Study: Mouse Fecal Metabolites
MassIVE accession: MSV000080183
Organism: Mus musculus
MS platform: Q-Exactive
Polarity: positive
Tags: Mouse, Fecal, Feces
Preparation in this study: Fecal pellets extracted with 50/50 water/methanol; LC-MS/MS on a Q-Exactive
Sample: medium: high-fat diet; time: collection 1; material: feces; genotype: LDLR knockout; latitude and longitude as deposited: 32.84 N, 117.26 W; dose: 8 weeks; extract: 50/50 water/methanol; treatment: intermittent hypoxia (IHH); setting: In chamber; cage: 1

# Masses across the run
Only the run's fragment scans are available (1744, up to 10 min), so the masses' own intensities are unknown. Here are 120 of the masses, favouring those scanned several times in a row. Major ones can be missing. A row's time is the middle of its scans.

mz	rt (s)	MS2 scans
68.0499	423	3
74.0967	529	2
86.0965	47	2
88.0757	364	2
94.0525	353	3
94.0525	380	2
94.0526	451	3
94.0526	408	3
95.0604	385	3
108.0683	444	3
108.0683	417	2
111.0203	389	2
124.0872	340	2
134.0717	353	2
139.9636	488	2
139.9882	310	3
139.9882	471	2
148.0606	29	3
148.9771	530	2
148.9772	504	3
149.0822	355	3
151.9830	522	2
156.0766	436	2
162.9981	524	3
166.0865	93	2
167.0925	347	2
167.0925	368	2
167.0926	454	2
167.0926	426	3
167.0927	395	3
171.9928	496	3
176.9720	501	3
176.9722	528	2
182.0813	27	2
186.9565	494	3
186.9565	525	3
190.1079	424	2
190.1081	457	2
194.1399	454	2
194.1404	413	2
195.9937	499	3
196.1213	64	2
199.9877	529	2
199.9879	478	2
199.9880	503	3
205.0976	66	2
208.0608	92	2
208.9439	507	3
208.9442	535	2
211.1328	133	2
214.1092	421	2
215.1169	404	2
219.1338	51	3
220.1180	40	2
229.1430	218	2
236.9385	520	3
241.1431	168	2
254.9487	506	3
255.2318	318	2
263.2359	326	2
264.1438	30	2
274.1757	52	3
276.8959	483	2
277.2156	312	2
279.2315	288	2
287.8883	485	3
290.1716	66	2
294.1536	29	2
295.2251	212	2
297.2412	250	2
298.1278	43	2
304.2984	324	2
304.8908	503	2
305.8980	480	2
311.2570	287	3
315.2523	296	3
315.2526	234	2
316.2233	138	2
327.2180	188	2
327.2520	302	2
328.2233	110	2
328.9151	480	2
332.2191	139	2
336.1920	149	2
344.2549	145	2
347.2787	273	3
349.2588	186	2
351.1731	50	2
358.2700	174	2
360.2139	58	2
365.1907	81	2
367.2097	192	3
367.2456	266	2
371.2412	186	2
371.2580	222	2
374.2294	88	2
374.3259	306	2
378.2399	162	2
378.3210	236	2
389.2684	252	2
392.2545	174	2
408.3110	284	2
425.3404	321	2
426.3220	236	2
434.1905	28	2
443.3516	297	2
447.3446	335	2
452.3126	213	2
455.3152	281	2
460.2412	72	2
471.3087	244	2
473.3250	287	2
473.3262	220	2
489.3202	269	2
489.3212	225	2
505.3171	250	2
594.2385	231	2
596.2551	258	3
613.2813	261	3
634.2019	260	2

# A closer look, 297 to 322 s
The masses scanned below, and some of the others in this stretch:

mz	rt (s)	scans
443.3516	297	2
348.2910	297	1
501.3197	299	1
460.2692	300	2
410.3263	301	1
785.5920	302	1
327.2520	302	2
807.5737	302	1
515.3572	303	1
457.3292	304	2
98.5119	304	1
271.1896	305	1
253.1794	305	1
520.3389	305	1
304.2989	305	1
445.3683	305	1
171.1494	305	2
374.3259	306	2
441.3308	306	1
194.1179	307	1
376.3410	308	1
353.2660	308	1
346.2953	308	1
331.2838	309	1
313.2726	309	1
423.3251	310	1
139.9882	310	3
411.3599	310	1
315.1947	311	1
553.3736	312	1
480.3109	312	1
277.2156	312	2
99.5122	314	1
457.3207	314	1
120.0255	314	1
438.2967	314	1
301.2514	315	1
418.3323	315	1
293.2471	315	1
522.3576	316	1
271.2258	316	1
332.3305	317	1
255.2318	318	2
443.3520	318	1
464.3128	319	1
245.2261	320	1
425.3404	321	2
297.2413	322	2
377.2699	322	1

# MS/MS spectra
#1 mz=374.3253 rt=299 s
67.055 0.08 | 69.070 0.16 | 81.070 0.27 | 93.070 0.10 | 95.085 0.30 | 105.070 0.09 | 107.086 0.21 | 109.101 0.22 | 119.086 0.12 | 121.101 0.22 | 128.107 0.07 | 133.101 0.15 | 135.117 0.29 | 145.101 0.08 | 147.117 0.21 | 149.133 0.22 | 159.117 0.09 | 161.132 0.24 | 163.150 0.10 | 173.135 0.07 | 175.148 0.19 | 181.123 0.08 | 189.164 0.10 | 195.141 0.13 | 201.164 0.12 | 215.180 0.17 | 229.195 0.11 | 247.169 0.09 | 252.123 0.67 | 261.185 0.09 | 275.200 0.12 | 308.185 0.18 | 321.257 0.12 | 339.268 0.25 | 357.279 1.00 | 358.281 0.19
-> Fragments with one fitting formula: 149.133 C11H17+, 135.117 C10H15+, 109.101 C8H13+, 95.085 C7H11+, 81.070 C6H9+.

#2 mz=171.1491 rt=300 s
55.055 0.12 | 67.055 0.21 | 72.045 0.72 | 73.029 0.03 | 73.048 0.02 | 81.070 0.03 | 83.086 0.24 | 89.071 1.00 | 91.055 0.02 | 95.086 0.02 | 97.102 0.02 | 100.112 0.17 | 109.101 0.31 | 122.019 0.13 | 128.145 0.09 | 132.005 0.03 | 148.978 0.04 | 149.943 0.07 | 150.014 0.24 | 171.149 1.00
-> Tentatively 3-Cyclohexyl-1,1-dimethylurea, CN(C)C(=O)NC1CCCCC1 (C9H18N2O, [M+H]+).
Structure candidates for C9H18N2O [M+H]+, most likely first: 3-Cyclohexyl-1,1-dimethylurea, CN(C)C(=O)NC1CCCCC1, p=0.61; other, p=0.39

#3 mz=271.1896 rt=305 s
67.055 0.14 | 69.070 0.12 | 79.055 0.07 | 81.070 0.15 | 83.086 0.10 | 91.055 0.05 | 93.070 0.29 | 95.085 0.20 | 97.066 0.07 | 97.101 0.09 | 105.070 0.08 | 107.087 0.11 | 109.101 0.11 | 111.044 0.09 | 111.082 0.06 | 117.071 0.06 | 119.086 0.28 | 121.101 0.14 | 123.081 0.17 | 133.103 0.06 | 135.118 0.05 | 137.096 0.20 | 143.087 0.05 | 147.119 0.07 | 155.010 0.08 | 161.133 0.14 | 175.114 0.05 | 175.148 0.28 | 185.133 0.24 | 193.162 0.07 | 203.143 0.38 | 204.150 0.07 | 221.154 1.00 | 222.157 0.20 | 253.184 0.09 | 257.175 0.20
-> Assigned ions: 221.154 C14H21O2+, 203.143 C14H19O+, 93.070 C7H9+. A weak lead: FA 14:2;O2 methyl ester, C15H26O4, [M+H]+.

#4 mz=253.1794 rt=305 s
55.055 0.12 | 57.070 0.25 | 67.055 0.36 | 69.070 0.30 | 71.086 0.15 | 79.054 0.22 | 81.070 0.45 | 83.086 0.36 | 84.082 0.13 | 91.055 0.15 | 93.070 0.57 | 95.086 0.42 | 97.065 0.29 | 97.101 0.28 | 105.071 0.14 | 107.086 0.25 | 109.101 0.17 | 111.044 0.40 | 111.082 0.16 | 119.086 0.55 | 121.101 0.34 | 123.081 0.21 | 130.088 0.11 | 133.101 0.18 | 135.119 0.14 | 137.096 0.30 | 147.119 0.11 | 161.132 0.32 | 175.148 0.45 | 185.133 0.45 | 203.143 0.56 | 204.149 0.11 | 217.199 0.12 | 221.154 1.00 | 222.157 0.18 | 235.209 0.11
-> Appears at about the same time as scan 3, and together they fit one molecule, C15H26O4, as [M+H]+ there and [M+H-H2O]+ here. Going by this scan only: Precursor loses CH4O to 221.154. Fragments with one fitting formula: 119.086 C9H11+, 95.086 C7H11+, 93.070 C7H9+, 81.070 C6H9+, 67.055 C5H7+.

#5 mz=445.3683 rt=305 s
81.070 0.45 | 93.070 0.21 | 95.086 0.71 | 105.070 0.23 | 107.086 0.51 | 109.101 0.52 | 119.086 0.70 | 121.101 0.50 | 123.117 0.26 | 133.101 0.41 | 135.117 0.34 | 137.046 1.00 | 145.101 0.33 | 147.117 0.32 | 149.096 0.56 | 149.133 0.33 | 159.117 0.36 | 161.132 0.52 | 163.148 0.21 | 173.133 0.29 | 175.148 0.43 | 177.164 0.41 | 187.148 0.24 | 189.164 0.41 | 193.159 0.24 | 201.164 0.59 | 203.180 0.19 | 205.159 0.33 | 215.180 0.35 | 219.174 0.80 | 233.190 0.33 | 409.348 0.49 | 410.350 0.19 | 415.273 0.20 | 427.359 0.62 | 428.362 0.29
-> Precursor loses H2O to 427.359, 2 H2O to 409.348. C29H49O3+; most likely C29H48O3 as [M+H]+. No structure assigned.

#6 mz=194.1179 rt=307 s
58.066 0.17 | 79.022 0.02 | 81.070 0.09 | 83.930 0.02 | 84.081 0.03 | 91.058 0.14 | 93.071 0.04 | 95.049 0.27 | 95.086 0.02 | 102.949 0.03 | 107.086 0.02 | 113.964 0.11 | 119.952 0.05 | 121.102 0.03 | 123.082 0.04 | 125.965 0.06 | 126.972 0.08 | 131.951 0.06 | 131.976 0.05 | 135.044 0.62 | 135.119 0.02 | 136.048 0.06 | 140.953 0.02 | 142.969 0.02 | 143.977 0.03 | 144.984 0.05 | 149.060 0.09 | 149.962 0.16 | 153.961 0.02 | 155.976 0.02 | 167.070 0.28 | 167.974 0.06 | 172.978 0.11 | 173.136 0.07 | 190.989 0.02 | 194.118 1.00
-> Precursor loses C2H7N to 149.060, C3H9N to 135.044. Fragment formulas: 135.044 C8H7O2+, 95.049 C6H7O+. C11H16NO2+; most likely C11H15NO2 as [M+H]+. No structure assigned.

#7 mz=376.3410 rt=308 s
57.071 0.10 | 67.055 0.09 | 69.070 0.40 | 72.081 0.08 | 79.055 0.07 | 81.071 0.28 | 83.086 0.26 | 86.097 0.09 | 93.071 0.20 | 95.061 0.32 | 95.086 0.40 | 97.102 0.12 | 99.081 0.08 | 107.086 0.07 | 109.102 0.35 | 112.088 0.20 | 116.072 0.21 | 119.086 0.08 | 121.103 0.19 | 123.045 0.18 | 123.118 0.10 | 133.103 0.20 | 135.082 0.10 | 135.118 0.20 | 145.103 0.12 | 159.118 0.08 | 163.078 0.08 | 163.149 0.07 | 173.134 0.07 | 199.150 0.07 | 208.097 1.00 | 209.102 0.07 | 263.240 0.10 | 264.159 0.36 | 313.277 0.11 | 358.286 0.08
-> Best ion formula, uncertain: C21H46NO4+. This spectrum alone may not be enough to confirm it.

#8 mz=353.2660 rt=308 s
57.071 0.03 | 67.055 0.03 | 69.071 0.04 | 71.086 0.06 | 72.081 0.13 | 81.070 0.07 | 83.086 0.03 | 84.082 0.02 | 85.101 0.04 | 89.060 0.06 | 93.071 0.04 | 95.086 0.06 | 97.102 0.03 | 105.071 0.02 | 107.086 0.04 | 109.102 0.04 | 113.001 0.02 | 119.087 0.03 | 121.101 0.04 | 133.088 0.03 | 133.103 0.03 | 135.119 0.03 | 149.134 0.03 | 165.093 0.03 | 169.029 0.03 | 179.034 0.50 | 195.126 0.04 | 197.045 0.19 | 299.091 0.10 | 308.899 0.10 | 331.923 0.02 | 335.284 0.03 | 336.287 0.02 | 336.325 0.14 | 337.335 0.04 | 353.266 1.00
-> Composition C19H38NaO4+; not identified further. Another ion of the same compound would help confirm this.

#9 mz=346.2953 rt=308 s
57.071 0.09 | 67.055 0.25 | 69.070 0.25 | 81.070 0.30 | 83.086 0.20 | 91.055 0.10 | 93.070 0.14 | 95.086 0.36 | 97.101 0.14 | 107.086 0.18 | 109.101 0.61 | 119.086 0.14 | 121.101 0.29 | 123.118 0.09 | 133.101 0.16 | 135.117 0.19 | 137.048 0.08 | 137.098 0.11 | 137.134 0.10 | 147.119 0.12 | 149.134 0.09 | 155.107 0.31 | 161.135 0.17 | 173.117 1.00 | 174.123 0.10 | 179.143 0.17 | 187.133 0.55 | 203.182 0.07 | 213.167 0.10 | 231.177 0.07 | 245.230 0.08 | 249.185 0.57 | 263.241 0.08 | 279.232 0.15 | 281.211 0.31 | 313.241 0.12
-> A weak lead: FA 19:1;O2, C19H36O4, [M+NH4]+.

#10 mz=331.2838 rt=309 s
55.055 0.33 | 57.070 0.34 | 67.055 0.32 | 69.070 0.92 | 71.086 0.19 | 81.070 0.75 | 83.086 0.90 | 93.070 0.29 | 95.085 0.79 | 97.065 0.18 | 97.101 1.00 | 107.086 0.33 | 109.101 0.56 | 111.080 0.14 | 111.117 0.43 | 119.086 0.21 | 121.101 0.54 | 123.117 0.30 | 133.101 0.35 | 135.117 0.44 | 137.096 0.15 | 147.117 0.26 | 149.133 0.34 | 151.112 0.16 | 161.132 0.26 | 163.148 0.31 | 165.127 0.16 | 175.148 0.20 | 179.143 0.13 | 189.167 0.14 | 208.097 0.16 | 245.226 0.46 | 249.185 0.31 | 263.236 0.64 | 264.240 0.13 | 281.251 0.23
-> Peaks explained: 263.236 C18H31O+, 97.101 C7H13+, 95.085 C7H11+, 83.086 C6H11+, 81.070 C6H9+, 69.070 C5H9+. C19H39O4+; most likely C19H38O4 as [M+H]+. No structure assigned. Class: Fatty Acyls.
Structure candidates for C19H38O4 [M+H]+, most likely first: methyl 9,18-dihydroxyoctadecanoate, COC(=O)CCCCCCCC(O)CCCCCCCCCO, p=0.18; methyl 10,18-dihydroxyoctadecanoate, COC(=O)CCCCCCCCC(O)CCCCCCCCO, p=0.16; methyl 9,10-dihydroxyoctadecanoate, CCCCCCCCC(O)C(O)CCCCCCCC(=O)OC, p=0.04; other, p=0.62

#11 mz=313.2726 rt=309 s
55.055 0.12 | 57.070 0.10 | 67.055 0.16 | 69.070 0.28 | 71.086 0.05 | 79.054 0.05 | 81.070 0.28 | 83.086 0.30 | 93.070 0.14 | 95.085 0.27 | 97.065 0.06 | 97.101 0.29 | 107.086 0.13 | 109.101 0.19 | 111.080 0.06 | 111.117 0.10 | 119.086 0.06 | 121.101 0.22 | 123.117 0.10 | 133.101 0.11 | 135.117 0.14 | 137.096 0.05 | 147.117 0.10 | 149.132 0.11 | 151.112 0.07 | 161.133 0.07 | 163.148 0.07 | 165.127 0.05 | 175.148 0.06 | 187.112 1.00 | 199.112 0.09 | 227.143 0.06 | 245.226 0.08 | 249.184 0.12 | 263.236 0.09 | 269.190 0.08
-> Comes out with scan 10, and the two masses fit one molecule, C19H38O4, as [M+H]+ there and [M+H-H2O]+ here. The ion is then C19H37O3+.

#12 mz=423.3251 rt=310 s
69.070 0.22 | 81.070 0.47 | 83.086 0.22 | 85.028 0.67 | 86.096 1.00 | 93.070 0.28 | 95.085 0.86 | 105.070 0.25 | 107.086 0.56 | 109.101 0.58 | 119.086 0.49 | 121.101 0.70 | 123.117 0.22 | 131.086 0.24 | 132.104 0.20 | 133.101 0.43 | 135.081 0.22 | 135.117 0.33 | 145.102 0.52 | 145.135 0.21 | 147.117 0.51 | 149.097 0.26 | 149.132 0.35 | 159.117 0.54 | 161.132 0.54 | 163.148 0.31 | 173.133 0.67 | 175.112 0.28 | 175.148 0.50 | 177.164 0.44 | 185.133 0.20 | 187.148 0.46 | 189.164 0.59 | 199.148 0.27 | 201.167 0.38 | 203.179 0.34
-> Fragments with one fitting formula: 173.133 C13H17+, 121.101 C9H13+, 95.085 C7H11+, 86.096 C5H12N+, 85.028 C4H5O2+. Formula candidates: C24H43N2O4+ 0.09.

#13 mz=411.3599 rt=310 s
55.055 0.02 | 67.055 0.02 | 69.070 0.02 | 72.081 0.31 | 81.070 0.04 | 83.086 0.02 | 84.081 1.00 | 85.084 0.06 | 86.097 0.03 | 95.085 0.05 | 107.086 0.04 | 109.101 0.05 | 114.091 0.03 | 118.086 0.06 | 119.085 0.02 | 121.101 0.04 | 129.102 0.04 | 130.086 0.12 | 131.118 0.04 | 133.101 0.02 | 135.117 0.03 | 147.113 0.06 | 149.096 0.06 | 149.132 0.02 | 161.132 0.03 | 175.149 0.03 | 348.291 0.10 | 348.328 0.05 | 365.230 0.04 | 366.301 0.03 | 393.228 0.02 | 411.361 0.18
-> Assigned product ions: 348.291 C22H38NO2+, 130.086 C6H12NO2+, 84.081 C5H10N+, 72.081 C4H10N+. A weak lead: FA 18:1 amide of lysine, C24H46N2O3, [M+H]+.

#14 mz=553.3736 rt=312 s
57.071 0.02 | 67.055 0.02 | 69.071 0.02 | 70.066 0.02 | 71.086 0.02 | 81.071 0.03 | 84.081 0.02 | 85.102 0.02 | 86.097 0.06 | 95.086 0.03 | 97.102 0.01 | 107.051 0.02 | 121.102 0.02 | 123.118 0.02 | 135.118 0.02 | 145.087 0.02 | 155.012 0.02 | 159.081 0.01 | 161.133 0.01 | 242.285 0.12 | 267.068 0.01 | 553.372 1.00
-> Fragments with one fitting formula: 95.086 C7H11+, 86.097 C5H12N+, 81.071 C6H9+, 69.071 C5H9+, 67.055 C5H7+.

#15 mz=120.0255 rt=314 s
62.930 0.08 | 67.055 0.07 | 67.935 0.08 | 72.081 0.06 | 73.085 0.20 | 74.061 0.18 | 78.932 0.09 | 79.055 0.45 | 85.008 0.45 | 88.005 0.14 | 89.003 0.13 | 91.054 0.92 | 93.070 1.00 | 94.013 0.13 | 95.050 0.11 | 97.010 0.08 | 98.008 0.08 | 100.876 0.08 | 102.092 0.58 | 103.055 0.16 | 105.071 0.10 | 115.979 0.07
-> Reads as inorganic or metal-containing ion. A better scan would help confirm this.

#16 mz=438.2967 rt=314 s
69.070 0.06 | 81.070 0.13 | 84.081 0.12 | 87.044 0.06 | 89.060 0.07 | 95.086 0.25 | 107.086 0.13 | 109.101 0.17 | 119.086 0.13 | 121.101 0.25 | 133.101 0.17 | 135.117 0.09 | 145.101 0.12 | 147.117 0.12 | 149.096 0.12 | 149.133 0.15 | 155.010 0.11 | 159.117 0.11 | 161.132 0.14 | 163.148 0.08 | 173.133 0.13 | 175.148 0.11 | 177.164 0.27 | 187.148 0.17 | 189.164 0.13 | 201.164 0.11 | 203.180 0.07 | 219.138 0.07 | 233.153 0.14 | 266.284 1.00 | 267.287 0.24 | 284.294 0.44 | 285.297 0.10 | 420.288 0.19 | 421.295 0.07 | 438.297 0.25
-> Precursor loses H2O to 420.288. Likely the lipid LPE O-16:1 (C21H44NO6P, [M+H]+).

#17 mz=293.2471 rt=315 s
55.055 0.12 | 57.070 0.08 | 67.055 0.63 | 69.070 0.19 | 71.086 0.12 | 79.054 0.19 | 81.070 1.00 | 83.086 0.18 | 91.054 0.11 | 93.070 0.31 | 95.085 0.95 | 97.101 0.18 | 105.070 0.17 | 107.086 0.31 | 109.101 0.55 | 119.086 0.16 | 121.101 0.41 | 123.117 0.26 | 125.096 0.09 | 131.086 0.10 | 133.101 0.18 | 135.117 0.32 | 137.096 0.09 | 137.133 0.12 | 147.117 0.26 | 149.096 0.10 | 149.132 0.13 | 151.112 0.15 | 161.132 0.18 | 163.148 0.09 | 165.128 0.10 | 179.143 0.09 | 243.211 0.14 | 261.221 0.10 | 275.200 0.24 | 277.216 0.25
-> A weak lead: FA 18:3 methyl ester, C19H32O2, [M+H]+.

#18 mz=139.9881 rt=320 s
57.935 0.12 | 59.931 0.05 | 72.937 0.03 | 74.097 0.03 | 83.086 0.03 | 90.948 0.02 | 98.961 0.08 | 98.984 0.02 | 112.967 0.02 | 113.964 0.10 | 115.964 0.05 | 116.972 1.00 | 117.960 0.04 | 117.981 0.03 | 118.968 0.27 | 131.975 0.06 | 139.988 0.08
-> Reads as inorganic or metal-containing ion.

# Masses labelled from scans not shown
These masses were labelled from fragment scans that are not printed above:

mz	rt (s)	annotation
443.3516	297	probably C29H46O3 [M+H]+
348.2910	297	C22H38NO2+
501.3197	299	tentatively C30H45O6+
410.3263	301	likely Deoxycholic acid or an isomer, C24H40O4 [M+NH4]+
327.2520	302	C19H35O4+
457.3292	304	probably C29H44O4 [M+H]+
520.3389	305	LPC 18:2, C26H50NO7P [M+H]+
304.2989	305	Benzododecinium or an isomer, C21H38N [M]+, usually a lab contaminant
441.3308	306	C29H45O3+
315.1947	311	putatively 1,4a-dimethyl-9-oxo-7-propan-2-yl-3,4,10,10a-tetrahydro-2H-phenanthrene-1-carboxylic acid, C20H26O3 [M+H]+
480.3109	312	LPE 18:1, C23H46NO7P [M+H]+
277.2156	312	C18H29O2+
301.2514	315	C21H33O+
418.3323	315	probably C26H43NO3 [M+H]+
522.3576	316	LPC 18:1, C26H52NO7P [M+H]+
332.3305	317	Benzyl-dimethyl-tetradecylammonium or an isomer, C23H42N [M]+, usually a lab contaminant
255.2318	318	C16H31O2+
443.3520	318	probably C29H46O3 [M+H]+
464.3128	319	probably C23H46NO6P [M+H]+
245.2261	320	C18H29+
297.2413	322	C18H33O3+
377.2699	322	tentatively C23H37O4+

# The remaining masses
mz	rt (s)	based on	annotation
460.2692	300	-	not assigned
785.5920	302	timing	probably [2M+H]+ of the molecule that gives 410.3263 (likely Deoxycholic acid or an isomer)
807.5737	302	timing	probably [2M+Na]+ of the molecule that gives 410.3263 (likely Deoxycholic acid or an isomer)
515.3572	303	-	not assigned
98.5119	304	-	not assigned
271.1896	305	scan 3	tentatively FA 14:2;O2 methyl ester, C15H26O4 [M+H]+
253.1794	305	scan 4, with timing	probably [M+H-H2O]+ of the molecule that gives 271.1896 (tentatively FA 14:2;O2 methyl ester)
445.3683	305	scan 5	probably C29H48O3 [M+H]+
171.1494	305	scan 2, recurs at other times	tentatively 3-Cyclohexyl-1,1-dimethylurea, C9H18N2O [M+H]+ (perhaps background, or a peak's tail)
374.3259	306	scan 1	not assigned
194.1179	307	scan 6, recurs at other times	probably C11H15NO2 [M+H]+ (perhaps background, or a peak's tail)
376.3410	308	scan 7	tentatively C21H46NO4+
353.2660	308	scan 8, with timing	probably [M+Na]+ of the molecule that gives 331.2838 (C19H38O4)
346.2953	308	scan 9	tentatively FA 19:1;O2, C19H36O4 [M+NH4]+
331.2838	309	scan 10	probably C19H38O4 [M+H]+
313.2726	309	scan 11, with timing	probably [M+H-H2O]+ of the molecule that gives 331.2838 (C19H38O4)
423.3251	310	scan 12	not assigned
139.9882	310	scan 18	probably an inorganic or metal-containing ion
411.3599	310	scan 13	tentatively FA 18:1 amide of lysine, C24H46N2O3 [M+H]+
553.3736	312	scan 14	not assigned
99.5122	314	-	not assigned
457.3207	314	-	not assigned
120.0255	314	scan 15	probably an inorganic or metal-containing ion
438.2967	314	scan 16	likely LPE O-16:1, C21H44NO6P [M+H]+
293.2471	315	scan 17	tentatively FA 18:3 methyl ester, C19H32O2 [M+H]+
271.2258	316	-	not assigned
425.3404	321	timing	probably [M+H-H2O]+ of the molecule that gives 443.3520 (C29H46O3)

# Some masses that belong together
- At 301 s, 3 masses probably come from one molecule, likely Deoxycholic acid or an isomer (C24H40O4): 410.3263 [M+NH4]+, 785.5920 [2M+H]+ and 807.5737 [2M+Na]+.
- At 305 s, 2 masses probably come from one molecule, tentatively FA 14:2;O2 methyl ester (C15H26O4): 271.1896 [M+H]+ and 253.1794 [M+H-H2O]+.
- At 309 s, 3 masses probably come from one molecule, C19H38O4: 331.2838 [M+H]+, 353.2660 [M+Na]+ and 313.2726 [M+H-H2O]+.
- At 318 s, 2 masses probably come from one molecule, C29H46O3: 443.3520 [M+H]+ and 425.3404 [M+H-H2O]+.